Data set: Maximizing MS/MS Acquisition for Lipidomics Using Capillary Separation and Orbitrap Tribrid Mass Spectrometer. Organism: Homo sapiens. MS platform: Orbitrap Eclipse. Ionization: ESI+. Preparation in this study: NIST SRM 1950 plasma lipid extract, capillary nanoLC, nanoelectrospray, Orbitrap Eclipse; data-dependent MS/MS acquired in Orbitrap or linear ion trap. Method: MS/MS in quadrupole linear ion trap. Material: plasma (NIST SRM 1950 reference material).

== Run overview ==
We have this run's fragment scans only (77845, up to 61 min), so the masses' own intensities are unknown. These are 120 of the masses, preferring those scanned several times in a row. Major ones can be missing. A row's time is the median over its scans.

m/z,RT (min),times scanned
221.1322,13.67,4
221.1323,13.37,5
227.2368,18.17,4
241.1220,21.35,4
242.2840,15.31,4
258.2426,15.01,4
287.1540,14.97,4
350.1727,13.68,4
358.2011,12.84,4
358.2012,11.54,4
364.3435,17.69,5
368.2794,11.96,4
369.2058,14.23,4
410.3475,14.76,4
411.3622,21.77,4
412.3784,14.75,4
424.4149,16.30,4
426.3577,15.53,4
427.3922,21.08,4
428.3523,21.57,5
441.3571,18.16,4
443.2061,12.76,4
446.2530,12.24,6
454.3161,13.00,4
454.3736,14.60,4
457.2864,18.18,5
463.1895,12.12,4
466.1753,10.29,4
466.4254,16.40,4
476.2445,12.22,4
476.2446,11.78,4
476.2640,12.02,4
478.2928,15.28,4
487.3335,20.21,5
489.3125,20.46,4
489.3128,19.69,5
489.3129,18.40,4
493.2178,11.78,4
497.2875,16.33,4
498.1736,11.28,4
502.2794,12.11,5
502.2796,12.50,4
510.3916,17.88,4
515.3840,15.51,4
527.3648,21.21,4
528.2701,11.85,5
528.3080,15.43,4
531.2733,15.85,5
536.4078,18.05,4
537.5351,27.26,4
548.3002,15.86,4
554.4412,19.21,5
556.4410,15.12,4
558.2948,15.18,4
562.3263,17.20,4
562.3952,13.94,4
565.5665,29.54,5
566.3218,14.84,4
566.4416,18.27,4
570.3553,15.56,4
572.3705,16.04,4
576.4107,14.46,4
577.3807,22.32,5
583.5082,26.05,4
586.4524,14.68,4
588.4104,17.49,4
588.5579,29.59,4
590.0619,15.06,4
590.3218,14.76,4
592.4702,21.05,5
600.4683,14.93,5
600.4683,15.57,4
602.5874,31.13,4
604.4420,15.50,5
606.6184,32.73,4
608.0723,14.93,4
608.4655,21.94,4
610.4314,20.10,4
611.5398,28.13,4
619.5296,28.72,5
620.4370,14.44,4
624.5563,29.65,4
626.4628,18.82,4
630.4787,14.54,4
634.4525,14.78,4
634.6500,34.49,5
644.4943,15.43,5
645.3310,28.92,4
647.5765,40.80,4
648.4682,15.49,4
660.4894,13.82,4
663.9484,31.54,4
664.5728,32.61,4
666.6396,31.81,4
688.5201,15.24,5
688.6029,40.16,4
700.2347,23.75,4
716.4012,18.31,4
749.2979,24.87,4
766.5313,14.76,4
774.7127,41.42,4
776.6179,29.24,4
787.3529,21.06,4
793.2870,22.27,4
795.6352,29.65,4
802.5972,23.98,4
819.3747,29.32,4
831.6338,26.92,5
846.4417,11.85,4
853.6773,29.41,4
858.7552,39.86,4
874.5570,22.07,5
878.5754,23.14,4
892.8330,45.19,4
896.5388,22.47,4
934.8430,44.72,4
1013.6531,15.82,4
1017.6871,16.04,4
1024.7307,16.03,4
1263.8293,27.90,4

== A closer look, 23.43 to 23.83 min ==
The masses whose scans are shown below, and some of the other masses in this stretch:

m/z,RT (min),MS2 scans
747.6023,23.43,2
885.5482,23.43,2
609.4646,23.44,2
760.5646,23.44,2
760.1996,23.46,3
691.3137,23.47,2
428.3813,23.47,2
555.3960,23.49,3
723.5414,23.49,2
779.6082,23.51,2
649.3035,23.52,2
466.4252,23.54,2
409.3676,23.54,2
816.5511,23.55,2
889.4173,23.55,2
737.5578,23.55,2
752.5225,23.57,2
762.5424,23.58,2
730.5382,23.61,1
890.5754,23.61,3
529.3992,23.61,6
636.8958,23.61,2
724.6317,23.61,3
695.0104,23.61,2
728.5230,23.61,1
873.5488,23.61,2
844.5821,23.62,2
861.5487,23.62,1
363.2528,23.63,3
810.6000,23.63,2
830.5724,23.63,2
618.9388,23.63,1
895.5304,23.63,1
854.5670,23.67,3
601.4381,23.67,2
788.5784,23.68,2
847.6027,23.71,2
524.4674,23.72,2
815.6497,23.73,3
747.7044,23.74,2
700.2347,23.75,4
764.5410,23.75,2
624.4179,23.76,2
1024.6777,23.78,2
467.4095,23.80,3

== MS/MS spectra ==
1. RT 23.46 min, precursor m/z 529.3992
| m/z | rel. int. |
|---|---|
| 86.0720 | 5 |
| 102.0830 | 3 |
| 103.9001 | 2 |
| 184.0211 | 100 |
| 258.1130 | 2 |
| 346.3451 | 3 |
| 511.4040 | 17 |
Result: Best ion formula, uncertain: C32H53N2O4+. A better scan would help confirm this. Some main peaks are unassigned, so the spectrum may be mixed.

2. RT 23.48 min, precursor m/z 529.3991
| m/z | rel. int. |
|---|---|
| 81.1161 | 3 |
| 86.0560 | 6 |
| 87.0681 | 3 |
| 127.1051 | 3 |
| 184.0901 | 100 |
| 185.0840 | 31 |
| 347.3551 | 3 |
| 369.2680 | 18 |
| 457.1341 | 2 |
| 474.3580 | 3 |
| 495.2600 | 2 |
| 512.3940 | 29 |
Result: Best ion formula, uncertain: C32H53N2O4+. A better scan would help confirm this.

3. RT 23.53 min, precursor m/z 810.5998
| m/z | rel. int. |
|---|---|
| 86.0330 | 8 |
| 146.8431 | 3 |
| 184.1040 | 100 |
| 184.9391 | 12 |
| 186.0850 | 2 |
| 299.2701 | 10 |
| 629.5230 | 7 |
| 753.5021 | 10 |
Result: Best ion formula, uncertain: C46H85NO8P+. Some main peaks are unassigned, so the spectrum may be mixed.

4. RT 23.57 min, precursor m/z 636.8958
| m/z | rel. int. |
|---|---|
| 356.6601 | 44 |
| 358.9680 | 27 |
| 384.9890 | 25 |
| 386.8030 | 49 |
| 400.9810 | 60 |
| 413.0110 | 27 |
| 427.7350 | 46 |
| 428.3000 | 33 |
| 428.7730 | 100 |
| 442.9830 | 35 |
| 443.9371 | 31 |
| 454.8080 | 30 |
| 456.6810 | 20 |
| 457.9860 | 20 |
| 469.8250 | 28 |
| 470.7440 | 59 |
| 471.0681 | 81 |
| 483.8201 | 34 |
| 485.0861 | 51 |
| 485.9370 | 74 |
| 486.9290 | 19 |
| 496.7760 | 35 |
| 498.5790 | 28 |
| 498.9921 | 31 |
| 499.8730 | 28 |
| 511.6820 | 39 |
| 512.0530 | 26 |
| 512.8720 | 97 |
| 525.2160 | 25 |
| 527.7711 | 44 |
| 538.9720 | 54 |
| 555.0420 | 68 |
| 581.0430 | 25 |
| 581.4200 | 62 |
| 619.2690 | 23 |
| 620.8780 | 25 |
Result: Likely inorganic or metal-containing ion. Confidence 0.65.

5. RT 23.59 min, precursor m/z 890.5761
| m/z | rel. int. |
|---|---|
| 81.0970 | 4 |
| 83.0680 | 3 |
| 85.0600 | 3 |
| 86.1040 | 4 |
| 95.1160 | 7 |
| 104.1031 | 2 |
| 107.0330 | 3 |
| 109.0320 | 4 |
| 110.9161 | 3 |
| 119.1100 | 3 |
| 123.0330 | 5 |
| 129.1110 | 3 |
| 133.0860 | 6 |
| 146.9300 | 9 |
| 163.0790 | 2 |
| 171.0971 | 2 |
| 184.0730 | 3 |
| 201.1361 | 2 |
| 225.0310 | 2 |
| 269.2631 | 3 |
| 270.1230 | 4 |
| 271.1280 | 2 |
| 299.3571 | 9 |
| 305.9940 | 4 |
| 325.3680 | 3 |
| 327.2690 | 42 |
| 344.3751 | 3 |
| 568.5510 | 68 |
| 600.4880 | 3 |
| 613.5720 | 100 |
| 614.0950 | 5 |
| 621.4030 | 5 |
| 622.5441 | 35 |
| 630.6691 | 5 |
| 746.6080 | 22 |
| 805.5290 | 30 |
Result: Best ion formula, uncertain: C46H85NO13P+. A better scan would help confirm this.

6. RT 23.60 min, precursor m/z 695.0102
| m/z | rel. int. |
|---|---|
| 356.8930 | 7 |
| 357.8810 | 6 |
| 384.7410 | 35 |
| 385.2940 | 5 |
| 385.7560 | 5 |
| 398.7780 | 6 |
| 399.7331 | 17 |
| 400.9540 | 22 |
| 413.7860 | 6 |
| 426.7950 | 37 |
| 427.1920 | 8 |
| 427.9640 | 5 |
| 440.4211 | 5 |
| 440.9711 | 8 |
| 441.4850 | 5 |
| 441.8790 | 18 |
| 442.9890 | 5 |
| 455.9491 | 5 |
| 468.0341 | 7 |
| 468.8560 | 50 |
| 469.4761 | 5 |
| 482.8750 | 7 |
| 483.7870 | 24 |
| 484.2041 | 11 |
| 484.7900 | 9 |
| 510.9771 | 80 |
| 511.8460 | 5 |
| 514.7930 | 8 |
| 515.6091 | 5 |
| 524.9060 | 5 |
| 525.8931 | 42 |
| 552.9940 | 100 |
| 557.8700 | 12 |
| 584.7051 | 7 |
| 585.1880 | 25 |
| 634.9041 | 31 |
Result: Likely inorganic or metal-containing ion. Confidence 0.65.

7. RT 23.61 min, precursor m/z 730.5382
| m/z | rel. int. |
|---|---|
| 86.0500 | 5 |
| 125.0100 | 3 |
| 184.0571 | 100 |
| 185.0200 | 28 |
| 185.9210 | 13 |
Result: Best ion formula, uncertain: C40H77NO8P+.

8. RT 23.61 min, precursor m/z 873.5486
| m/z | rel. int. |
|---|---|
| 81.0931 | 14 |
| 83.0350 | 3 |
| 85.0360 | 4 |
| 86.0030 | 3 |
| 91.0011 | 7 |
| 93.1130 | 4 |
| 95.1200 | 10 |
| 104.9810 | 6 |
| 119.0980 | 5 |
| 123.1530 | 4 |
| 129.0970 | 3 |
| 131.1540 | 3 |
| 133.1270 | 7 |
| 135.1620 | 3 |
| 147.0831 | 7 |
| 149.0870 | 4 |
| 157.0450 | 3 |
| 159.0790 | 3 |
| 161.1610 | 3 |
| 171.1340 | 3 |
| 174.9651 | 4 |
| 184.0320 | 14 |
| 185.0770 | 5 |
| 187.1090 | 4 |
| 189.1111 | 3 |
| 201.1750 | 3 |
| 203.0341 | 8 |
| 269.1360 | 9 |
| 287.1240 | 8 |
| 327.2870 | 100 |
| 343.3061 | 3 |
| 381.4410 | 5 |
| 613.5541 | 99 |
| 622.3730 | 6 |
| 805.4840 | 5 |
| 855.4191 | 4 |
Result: Best ion formula, uncertain: C46H82O13P+.

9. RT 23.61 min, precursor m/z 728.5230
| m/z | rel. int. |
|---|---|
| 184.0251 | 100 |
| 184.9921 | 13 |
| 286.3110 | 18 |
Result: Best ion formula, uncertain: C40H75NO8P+. A better scan would help confirm this.

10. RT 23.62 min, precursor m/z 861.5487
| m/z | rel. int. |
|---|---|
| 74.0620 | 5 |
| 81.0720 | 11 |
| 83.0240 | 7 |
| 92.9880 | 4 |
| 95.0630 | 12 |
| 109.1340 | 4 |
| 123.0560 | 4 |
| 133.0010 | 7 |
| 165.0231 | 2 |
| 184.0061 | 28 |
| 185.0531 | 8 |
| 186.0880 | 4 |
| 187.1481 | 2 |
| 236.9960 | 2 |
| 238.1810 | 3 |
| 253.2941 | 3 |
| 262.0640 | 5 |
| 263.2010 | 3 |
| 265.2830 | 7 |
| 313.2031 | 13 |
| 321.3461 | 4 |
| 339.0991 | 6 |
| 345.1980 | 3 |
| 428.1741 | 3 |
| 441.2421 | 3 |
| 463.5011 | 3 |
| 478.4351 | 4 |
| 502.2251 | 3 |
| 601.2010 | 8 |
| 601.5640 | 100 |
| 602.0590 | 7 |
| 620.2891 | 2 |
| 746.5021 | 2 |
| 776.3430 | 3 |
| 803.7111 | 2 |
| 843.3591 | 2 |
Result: Ion formula C45H82O13P+; adduct and structure open. A better scan would help confirm this.

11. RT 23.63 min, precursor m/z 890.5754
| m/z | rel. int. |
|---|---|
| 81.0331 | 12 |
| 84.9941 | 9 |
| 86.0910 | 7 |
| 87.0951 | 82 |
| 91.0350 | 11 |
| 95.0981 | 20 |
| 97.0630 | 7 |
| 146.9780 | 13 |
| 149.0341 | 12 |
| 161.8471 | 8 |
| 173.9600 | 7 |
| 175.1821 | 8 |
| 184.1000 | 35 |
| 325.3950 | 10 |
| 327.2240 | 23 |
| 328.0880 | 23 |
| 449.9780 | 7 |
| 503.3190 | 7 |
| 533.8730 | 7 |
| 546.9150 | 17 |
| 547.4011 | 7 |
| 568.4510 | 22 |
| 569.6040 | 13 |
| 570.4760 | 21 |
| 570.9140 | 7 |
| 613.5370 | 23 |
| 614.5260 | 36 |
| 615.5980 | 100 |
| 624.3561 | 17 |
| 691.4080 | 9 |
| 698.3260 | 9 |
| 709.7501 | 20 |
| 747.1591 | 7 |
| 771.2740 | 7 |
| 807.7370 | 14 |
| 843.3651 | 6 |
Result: Best ion formula, uncertain: C46H85NO13P+. A better scan would help confirm this.

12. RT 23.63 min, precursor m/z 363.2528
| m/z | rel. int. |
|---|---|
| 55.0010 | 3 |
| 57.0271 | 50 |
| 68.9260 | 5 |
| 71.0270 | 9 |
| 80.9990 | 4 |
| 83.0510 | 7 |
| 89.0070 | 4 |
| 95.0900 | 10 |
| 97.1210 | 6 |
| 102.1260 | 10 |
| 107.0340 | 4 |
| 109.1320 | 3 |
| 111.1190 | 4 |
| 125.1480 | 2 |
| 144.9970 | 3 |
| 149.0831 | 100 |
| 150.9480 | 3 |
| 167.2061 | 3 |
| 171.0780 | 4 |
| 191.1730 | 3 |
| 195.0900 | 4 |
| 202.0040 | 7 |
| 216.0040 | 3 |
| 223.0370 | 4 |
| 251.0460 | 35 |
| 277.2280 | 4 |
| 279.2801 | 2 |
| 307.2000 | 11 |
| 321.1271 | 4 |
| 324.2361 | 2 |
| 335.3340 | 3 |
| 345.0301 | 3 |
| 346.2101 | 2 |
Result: Best ion formula, uncertain: C22H35O4+. A better scan would help confirm this. Some main peaks are unassigned, so the spectrum may be mixed.

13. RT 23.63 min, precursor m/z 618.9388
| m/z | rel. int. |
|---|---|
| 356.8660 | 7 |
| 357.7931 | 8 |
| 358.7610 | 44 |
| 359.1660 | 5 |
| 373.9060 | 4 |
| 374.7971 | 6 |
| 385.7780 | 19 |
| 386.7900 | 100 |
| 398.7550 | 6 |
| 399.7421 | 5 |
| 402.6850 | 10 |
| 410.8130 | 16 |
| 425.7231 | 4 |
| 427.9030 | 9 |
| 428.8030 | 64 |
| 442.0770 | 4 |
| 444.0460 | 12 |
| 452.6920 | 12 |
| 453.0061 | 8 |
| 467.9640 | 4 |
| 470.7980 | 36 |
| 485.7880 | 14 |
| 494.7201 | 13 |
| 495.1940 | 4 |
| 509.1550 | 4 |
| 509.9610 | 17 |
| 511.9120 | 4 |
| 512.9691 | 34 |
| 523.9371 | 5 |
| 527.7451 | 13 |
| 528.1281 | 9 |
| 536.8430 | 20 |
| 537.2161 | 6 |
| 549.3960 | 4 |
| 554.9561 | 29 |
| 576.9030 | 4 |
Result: Likely inorganic or metal-containing ion. Confidence 0.65.

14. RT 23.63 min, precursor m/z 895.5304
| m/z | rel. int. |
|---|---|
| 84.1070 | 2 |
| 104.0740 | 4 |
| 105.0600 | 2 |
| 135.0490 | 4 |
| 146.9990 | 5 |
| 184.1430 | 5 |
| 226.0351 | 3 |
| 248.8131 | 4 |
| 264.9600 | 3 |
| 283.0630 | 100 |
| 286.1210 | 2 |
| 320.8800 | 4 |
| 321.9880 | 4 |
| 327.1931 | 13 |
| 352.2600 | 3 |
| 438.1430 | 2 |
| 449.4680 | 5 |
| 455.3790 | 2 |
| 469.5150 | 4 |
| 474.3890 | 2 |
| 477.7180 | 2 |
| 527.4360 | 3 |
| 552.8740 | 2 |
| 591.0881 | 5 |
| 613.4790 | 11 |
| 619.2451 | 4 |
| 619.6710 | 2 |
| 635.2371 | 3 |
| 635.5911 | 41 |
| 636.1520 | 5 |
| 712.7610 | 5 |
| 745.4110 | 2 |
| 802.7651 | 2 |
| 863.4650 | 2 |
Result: A weak lead: PI 37:4, C46H81O13P, [M+Na]+. This ion alone may not settle the call. Confidence 0.69.

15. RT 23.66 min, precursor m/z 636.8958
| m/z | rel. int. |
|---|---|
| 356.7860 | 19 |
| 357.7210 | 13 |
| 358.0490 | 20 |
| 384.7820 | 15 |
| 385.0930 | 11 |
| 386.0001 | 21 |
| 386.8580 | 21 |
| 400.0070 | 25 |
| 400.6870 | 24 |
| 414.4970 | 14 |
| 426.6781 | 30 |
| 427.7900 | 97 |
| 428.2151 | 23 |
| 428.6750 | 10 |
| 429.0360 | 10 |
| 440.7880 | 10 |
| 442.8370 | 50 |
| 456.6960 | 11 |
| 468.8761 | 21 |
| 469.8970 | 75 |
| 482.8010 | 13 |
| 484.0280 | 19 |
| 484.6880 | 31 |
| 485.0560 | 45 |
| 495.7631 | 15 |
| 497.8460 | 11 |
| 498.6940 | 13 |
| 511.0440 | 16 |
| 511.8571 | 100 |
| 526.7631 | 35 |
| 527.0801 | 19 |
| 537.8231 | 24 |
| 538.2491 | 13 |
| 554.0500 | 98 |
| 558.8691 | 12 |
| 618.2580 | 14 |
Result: Likely inorganic or metal-containing ion. Confidence 0.65.

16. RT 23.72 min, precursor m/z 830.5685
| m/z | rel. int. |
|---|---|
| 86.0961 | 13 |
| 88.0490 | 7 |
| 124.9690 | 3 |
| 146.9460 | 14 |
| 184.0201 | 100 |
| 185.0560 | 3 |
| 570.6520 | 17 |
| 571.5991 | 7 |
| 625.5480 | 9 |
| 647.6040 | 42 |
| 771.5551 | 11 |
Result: Best ion formula, uncertain: C46H82NNaO8P+. A better scan would help confirm this.

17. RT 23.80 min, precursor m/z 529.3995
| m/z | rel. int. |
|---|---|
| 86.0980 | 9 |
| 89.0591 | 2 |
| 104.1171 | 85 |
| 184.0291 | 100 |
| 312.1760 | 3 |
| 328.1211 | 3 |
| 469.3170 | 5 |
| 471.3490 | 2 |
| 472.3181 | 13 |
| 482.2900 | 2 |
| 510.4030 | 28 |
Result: Best ion formula, uncertain: C32H53N2O4+. A better scan would help confirm this.

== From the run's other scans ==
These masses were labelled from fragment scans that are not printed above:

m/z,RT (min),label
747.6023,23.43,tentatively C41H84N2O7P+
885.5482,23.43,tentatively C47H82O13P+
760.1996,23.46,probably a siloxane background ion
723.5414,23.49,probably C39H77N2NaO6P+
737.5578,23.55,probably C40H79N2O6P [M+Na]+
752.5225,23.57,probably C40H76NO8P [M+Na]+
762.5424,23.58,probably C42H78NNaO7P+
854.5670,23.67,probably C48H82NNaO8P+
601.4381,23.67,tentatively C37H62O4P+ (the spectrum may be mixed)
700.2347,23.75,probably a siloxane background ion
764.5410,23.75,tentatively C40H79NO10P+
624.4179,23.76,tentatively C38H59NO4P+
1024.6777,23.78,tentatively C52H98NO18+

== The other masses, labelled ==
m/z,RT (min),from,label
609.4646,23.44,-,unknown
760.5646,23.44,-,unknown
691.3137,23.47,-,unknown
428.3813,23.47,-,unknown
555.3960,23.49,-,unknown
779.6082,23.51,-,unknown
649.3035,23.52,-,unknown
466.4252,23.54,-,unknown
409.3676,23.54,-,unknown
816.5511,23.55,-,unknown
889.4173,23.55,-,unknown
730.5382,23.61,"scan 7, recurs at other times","tentatively C40H77NO8P+ (perhaps background, or a peak's tail)"
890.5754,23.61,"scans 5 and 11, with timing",probably [M+NH4]+ of the molecule that gives 895.5304 (tentatively PI 37:4)
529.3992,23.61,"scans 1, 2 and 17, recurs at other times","tentatively C32H53N2O4+ (the spectrum may be mixed) (perhaps background, or a peak's tail)"
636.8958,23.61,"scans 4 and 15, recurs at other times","probably an inorganic or metal-containing ion (perhaps background, or a peak's tail)"
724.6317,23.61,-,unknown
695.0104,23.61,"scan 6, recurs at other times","probably an inorganic or metal-containing ion (perhaps background, or a peak's tail)"
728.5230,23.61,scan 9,tentatively C40H75NO8P+
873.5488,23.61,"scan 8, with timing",probably [M+H]+ of the molecule that gives 895.5304 (tentatively PI 37:4)
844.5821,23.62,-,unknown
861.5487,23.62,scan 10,probably C45H82O13P+
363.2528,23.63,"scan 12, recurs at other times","tentatively C22H35O4+ (the spectrum may be mixed) (perhaps background, or a peak's tail)"
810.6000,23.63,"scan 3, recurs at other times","tentatively C46H85NO8P+ (the spectrum may be mixed) (perhaps background, or a peak's tail)"
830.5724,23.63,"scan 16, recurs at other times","tentatively C46H82NNaO8P+ (perhaps background, or a peak's tail)"
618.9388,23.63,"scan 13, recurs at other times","probably an inorganic or metal-containing ion (perhaps background, or a peak's tail)"
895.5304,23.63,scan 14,"tentatively PI 37:4, C46H81O13P [M+Na]+"
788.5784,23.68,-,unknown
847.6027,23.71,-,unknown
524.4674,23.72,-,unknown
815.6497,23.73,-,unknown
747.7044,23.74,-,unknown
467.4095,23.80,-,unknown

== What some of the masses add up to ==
- At 23.63 min, 3 masses probably come from one molecule, tentatively PI 37:4 (C46H81O13P): 895.5304 [M+Na]+, 873.5488 [M+H]+ and 890.5754 [M+NH4]+.